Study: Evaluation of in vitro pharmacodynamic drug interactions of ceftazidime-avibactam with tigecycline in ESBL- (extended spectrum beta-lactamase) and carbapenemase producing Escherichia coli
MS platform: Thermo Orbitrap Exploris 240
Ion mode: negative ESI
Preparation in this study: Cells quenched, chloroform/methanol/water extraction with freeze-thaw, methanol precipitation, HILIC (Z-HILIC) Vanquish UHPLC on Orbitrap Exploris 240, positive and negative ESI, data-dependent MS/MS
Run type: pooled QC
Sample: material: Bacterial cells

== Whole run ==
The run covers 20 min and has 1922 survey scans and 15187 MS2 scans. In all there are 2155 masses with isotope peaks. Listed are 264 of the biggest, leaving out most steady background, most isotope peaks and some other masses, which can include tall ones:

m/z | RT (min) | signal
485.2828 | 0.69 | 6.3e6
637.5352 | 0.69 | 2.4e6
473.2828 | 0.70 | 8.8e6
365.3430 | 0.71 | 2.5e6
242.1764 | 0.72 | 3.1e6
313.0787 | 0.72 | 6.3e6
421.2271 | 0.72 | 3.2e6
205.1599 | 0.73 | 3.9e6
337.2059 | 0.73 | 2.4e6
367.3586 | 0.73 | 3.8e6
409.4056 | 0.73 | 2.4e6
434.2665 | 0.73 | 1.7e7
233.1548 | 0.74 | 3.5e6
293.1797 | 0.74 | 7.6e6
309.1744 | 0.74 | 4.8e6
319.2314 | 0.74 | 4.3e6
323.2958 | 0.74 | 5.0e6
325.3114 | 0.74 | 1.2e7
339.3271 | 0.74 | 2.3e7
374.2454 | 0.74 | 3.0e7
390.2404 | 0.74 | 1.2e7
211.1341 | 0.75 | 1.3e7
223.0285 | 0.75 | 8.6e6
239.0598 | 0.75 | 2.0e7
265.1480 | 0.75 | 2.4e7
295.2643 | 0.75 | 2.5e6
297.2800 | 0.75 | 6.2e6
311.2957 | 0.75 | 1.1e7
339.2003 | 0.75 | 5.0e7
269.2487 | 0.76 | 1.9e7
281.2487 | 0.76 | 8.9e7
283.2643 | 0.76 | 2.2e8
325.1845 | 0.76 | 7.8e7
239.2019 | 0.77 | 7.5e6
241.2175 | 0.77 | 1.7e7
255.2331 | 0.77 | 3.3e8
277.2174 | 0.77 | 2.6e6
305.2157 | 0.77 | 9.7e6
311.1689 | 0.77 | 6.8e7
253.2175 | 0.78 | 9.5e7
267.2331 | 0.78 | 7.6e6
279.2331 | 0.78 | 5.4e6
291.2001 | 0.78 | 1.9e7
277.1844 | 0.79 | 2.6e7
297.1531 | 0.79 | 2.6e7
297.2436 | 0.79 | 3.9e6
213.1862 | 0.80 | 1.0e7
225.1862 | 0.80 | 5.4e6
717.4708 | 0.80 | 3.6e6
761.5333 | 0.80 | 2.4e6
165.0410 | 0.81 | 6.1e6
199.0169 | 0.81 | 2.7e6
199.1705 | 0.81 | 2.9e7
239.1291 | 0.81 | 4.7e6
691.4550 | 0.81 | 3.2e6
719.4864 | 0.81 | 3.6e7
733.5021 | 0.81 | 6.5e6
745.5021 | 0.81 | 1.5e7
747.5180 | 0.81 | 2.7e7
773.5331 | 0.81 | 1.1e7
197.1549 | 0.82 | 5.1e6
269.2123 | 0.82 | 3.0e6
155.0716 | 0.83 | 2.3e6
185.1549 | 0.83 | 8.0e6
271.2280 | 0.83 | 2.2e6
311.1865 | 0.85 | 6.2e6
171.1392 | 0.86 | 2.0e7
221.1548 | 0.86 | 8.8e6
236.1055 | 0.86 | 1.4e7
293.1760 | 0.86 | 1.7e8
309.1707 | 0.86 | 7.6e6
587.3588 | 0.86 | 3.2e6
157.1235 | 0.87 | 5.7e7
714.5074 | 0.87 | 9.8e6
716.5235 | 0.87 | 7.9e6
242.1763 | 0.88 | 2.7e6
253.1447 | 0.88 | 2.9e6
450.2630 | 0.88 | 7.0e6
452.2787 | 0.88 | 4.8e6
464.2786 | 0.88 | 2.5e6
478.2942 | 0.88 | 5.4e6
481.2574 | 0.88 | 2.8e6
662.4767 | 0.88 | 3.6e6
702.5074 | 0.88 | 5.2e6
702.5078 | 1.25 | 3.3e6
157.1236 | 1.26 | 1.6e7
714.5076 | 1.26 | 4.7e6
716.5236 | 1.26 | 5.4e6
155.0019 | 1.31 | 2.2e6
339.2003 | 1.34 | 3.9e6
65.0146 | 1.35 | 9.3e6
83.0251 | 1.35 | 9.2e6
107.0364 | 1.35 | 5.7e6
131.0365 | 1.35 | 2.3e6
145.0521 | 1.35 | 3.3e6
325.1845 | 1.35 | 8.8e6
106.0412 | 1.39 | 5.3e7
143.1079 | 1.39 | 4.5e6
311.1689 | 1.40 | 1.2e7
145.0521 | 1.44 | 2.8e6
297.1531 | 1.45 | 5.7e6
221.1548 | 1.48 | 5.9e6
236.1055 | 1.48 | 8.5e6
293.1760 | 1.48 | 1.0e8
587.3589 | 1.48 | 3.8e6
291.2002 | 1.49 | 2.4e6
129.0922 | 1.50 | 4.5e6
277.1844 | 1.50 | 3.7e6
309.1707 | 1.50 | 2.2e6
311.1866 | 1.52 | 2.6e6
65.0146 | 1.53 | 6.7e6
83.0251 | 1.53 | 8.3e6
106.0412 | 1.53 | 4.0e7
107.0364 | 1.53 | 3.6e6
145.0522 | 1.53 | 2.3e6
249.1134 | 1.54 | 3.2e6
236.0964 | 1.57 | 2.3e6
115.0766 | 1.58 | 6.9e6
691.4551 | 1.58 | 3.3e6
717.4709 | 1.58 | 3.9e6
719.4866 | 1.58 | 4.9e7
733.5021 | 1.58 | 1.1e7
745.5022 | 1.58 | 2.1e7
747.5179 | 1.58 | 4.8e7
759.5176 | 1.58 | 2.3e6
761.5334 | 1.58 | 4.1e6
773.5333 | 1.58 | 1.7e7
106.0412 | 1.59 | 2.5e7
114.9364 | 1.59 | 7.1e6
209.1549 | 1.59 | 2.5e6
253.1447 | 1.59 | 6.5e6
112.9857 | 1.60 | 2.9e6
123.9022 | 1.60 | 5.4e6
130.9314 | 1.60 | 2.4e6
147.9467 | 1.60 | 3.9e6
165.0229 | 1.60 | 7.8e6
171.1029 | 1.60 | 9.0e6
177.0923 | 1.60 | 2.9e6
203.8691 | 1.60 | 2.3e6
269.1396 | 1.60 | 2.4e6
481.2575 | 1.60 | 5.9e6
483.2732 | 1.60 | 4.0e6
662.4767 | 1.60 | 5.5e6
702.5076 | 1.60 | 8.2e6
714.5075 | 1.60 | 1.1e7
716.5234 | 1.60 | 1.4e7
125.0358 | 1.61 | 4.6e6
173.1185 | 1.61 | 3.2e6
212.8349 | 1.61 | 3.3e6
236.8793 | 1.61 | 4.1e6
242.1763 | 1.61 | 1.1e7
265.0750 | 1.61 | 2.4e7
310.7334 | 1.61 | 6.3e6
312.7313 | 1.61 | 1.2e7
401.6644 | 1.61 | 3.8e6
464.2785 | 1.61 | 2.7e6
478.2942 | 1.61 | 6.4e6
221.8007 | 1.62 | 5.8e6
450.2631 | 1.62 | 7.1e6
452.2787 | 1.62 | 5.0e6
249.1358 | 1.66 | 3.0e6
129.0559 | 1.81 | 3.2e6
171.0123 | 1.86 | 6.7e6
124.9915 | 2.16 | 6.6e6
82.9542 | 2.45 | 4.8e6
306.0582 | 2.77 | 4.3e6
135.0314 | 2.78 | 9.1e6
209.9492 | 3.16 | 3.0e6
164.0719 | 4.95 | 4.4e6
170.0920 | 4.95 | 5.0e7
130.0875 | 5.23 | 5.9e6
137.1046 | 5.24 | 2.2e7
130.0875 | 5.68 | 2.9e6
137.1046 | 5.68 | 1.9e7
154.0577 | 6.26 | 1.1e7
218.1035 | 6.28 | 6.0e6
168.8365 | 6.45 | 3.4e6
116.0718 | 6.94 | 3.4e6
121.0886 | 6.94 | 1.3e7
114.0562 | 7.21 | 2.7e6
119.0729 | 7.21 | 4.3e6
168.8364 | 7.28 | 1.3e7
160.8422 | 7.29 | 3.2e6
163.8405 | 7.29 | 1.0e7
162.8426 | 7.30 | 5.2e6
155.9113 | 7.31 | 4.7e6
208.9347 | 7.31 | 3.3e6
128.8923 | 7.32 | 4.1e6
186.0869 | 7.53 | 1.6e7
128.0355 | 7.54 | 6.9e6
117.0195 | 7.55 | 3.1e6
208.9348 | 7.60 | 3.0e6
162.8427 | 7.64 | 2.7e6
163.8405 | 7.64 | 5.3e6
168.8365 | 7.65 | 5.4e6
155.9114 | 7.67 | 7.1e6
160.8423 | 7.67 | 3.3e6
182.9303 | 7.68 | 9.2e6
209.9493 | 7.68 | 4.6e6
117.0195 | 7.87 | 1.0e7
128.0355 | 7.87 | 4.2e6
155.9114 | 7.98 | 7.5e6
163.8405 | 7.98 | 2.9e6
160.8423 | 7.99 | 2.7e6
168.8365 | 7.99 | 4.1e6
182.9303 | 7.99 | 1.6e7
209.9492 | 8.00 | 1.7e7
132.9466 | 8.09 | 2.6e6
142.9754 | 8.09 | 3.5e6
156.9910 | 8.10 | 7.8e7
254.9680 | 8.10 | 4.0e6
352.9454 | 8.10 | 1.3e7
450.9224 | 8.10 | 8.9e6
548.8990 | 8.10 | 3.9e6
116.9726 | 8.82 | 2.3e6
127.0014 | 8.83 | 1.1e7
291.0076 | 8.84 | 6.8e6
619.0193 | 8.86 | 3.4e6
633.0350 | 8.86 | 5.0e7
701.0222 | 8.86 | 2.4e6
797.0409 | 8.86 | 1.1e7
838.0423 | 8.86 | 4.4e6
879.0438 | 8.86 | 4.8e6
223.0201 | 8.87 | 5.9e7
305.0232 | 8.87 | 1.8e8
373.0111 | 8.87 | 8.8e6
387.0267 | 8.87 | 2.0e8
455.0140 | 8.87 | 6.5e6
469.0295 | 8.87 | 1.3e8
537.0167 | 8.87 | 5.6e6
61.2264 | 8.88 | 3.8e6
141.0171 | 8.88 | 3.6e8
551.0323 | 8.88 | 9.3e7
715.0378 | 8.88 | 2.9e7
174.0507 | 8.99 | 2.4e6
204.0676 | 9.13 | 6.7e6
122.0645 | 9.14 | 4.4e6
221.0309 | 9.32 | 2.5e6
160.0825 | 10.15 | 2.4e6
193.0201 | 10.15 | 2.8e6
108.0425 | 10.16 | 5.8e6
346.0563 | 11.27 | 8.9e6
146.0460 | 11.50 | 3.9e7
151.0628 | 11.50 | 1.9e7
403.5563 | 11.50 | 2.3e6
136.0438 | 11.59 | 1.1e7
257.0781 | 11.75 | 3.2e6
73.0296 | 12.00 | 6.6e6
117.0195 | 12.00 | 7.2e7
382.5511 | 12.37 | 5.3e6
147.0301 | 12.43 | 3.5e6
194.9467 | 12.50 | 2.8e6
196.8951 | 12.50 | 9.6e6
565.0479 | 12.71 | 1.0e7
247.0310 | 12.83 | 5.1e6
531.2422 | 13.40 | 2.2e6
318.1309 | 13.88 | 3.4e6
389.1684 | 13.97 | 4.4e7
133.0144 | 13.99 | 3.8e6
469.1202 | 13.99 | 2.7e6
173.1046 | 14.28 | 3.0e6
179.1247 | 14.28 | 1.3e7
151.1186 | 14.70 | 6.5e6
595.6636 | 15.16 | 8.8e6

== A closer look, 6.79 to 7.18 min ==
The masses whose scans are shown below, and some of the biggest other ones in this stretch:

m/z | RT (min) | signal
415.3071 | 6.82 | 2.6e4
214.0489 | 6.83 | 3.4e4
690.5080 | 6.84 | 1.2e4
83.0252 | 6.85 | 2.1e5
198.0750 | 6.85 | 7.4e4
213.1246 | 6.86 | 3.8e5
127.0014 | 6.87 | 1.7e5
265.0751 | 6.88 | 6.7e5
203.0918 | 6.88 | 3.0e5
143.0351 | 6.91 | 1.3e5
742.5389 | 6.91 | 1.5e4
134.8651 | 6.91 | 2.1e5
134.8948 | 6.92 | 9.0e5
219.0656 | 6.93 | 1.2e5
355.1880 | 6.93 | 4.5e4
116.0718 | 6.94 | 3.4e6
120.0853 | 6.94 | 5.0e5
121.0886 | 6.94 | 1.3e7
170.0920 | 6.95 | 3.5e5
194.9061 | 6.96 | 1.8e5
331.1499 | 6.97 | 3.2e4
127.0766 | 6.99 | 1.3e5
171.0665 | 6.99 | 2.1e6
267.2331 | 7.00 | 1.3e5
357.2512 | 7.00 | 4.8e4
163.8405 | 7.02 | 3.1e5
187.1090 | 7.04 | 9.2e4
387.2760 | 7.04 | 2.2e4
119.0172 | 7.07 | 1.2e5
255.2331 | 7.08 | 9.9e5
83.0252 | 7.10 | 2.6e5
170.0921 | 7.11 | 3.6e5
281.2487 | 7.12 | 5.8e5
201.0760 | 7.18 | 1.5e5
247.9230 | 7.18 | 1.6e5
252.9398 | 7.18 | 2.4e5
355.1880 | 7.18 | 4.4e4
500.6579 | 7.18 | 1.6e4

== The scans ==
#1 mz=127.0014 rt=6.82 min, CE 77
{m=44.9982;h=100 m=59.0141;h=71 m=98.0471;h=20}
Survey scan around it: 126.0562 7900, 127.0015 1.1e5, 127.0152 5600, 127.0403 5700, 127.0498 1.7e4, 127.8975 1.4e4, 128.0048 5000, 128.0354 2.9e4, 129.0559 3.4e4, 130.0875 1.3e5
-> Reads as salt cluster ion (C3H4O4Na-). Confidence 0.97.

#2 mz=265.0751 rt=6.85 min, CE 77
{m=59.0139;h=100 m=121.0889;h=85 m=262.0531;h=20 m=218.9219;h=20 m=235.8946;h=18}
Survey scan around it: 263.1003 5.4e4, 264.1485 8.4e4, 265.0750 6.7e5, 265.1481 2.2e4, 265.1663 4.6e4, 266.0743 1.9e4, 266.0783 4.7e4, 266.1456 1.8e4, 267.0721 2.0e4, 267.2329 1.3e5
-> Composition C10H17O6S-; not identified further. This scan alone may not settle the call. Much of the strong signal is not assigned to this ion.

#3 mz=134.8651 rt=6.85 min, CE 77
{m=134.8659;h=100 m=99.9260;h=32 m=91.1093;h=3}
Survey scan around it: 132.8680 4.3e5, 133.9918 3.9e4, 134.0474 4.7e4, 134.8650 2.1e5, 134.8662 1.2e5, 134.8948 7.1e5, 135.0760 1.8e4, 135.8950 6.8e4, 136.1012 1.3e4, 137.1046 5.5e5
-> Likely inorganic or metal-containing ion. This scan alone may not settle the call. Confidence 0.78. The spectrum may be mixed.

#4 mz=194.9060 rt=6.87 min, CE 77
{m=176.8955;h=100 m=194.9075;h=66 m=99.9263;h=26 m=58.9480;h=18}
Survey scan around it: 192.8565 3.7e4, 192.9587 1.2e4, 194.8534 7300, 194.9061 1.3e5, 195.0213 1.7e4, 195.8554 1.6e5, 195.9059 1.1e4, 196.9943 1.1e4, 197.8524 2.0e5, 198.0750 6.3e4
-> Likely inorganic or metal-containing ion. This scan alone may not settle the call. Confidence 0.78.

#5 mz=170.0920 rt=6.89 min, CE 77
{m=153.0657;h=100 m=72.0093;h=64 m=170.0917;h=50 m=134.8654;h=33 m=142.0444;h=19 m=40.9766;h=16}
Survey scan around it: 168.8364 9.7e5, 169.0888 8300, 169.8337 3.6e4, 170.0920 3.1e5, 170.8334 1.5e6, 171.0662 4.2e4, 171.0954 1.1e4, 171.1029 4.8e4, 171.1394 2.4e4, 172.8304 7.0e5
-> Losses from the precursor: NH3 to 153.0657.

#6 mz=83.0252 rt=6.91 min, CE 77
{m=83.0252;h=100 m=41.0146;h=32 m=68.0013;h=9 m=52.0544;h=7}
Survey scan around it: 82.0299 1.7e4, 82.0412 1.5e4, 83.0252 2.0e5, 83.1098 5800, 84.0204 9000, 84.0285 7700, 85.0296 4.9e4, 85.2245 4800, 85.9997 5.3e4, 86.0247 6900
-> Ion C3H3N2O-, likely [M-H]- of C3H4N2O; structure open. Confidence 0.78.
Chance of each structure for C3H4N2O [M-H]-:
- 1,3-Dihydroimidazol-2-one, O=c1[nH]cc[nH]1 (0.28)
- Cyanoacetamide, N#CCC(N)=O (0.04)
- something else (0.68)
Peak formulas, by exact mass:
- 83.0252 precursor
- 68.0013 C2N2O-•

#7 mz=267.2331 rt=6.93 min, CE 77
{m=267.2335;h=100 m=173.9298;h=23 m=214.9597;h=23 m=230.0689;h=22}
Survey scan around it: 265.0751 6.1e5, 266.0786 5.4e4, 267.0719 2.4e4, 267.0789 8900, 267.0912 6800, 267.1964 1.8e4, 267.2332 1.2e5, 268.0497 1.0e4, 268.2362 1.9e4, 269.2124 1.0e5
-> Tentative composition C17H31O2-.

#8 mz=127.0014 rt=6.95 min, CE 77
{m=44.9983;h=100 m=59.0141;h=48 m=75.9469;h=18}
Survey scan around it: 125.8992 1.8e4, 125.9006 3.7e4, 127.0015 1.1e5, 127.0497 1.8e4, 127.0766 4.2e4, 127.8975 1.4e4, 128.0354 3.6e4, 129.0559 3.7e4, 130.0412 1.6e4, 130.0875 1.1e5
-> Reads as salt cluster ion (C3H4O4Na-). This scan alone may not settle the call. Confidence 0.95.

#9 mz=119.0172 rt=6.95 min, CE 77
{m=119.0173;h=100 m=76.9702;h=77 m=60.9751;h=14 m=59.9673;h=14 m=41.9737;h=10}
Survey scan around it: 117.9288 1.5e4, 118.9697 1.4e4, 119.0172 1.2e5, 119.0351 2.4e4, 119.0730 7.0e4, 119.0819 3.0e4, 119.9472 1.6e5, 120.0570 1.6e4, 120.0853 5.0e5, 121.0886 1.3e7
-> Tentative composition C4H7O2S-. Confidence 0.51. The spectrum may be mixed.
Peak formulas, by exact mass:
- 119.0173 precursor
- 76.9702 CHO2S- (loss of C3H6)
- 60.9751 CHOS- (loss of C3H6O)

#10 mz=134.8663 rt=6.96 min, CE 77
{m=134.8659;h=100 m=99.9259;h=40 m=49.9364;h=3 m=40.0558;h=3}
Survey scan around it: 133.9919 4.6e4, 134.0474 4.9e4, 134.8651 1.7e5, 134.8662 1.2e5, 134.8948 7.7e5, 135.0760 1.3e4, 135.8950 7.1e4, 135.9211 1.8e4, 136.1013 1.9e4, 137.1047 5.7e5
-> Likely inorganic or metal-containing ion. This scan alone may not settle the call. Confidence 0.78. The spectrum may be mixed.

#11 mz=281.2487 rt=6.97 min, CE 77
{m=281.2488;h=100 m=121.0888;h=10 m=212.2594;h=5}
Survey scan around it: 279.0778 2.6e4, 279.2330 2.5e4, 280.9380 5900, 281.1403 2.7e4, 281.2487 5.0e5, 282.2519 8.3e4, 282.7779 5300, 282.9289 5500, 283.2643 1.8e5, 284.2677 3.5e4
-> Composition C18H33O2-; not identified further. This scan alone may not settle the call.

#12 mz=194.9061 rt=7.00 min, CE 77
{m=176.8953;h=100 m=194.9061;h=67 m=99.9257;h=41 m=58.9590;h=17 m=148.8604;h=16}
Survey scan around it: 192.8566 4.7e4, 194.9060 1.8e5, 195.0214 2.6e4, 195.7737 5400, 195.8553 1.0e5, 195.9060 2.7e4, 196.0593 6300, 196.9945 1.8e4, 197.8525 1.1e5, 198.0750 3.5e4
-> Likely inorganic or metal-containing ion. Confidence 0.80.

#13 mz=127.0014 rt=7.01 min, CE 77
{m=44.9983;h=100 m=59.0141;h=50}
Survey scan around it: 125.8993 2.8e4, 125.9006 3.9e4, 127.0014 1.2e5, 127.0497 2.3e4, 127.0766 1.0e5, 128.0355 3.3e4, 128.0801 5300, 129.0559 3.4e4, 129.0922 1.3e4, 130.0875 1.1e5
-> Reads as salt cluster ion (C3H4O4Na-). Confidence 0.97. The spectrum may be mixed.

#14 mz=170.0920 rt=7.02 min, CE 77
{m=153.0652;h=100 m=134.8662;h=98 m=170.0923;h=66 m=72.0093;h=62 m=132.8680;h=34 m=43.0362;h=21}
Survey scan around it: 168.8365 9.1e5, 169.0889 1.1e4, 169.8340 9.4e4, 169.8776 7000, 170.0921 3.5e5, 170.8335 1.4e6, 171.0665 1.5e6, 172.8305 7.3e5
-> Losses from the precursor: NH3 to 153.0652.

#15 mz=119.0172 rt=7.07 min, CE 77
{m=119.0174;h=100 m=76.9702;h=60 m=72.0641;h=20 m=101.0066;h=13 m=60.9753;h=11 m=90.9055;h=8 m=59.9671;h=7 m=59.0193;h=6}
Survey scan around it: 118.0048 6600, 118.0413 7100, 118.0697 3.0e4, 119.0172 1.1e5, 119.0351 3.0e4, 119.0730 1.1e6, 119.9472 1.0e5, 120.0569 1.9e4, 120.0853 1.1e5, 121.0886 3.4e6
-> Tentative composition C4H7O2S-. Confidence 0.51. The spectrum may be mixed.
Peak formulas, by exact mass:
- 119.0174 precursor
- 101.0066 C4H5OS- (loss of H2O)
- 76.9702 CHO2S- (loss of C3H6)
- 60.9753 CHOS- (loss of C3H6O)

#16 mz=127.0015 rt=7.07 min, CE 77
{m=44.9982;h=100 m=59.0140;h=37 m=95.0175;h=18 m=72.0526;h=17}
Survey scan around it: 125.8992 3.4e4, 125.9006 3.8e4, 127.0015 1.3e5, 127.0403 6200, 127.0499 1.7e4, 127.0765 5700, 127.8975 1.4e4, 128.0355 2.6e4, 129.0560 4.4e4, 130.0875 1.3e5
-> Reads as salt cluster ion (C3H4O4Na-). Confidence 0.96.

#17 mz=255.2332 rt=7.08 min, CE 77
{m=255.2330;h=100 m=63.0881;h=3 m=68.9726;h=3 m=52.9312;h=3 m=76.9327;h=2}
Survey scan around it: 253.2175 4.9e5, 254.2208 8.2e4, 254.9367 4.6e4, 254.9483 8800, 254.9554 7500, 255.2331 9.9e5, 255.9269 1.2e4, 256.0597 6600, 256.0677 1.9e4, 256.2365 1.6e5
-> Composition C16H31O2-; not identified further.

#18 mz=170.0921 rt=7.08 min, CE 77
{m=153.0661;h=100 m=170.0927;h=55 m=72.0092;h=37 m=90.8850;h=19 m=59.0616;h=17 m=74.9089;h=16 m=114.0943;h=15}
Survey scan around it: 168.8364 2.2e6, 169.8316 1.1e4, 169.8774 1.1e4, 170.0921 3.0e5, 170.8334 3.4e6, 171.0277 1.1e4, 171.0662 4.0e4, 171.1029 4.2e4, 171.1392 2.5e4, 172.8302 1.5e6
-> Losses from the precursor: NH3 to 153.0661.

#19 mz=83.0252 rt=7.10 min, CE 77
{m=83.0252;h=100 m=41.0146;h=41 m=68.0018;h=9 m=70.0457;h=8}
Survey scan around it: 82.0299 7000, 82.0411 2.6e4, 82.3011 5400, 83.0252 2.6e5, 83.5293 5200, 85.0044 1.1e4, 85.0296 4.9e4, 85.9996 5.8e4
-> Ion C3H3N2O-, likely [M-H]- of C3H4N2O; structure open. Confidence 0.79.
Chance of each structure for C3H4N2O [M-H]-:
- 1,3-Dihydroimidazol-2-one, O=c1[nH]cc[nH]1 (0.28)
- Cyanoacetamide, N#CCC(N)=O (0.05)
- something else (0.67)
Peak formulas, by exact mass:
- 83.0252 precursor
- 68.0018 C2N2O-•

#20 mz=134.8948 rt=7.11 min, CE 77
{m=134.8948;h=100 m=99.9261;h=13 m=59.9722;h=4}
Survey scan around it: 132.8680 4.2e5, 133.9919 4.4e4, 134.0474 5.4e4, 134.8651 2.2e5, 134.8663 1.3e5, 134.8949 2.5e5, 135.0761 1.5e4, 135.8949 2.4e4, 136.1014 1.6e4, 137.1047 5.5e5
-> Likely inorganic or metal-containing ion. This scan alone may not settle the call. Confidence 0.78. The spectrum may be mixed.

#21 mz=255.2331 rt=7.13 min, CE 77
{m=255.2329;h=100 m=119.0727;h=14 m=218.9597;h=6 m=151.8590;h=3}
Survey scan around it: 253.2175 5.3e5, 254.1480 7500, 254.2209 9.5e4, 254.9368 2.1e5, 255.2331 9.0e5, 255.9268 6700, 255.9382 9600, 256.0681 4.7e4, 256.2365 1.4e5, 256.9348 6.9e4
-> Composition C16H31O2-; not identified further.

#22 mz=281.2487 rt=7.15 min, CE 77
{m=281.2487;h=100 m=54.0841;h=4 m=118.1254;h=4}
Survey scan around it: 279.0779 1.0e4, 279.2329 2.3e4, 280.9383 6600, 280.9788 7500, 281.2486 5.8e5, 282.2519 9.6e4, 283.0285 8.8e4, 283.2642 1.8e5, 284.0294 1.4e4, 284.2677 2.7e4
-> Tentative composition C18H33O2-. This scan alone may not settle the call.

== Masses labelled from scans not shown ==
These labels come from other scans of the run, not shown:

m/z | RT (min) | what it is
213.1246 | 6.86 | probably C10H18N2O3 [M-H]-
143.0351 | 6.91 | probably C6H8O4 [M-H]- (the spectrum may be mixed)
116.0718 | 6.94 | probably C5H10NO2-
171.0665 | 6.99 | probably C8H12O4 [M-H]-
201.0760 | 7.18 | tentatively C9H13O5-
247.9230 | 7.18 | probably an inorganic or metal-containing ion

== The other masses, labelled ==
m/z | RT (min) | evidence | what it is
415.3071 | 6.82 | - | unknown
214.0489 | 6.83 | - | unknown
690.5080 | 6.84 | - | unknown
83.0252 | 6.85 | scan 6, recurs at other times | probably C3H4N2O [M-H]- (perhaps background, or a peak's tail)
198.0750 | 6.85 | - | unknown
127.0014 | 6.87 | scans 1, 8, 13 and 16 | probably a salt cluster ion
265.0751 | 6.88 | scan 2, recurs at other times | probably C10H17O6S- (the spectrum may be mixed) (perhaps background, or a peak's tail)
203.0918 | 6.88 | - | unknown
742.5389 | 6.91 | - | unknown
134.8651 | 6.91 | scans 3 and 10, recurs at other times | probably an inorganic or metal-containing ion (perhaps background, or a peak's tail)
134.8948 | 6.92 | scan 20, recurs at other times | probably an inorganic or metal-containing ion (perhaps background, or a peak's tail)
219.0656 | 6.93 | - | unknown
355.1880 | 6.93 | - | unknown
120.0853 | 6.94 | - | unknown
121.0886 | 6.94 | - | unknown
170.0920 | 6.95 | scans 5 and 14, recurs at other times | unknown (perhaps background, or a peak's tail)
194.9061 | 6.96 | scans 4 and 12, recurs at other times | probably an inorganic or metal-containing ion (perhaps background, or a peak's tail)
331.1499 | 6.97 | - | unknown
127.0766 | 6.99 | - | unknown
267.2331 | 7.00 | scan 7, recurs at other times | tentatively C17H31O2- (perhaps background, or a peak's tail)
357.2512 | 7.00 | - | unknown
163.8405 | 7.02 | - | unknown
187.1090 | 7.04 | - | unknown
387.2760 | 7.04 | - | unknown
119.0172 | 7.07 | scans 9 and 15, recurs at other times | tentatively C4H7O2S- (the spectrum may be mixed) (perhaps background, or a peak's tail)
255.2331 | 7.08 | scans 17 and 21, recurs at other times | probably C16H31O2- (perhaps background, or a peak's tail)
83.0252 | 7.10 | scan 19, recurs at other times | probably C3H4N2O [M-H]- (perhaps background, or a peak's tail)
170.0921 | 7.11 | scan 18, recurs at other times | unknown (perhaps background, or a peak's tail)
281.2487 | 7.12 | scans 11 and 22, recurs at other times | probably C18H33O2- (perhaps background, or a peak's tail)
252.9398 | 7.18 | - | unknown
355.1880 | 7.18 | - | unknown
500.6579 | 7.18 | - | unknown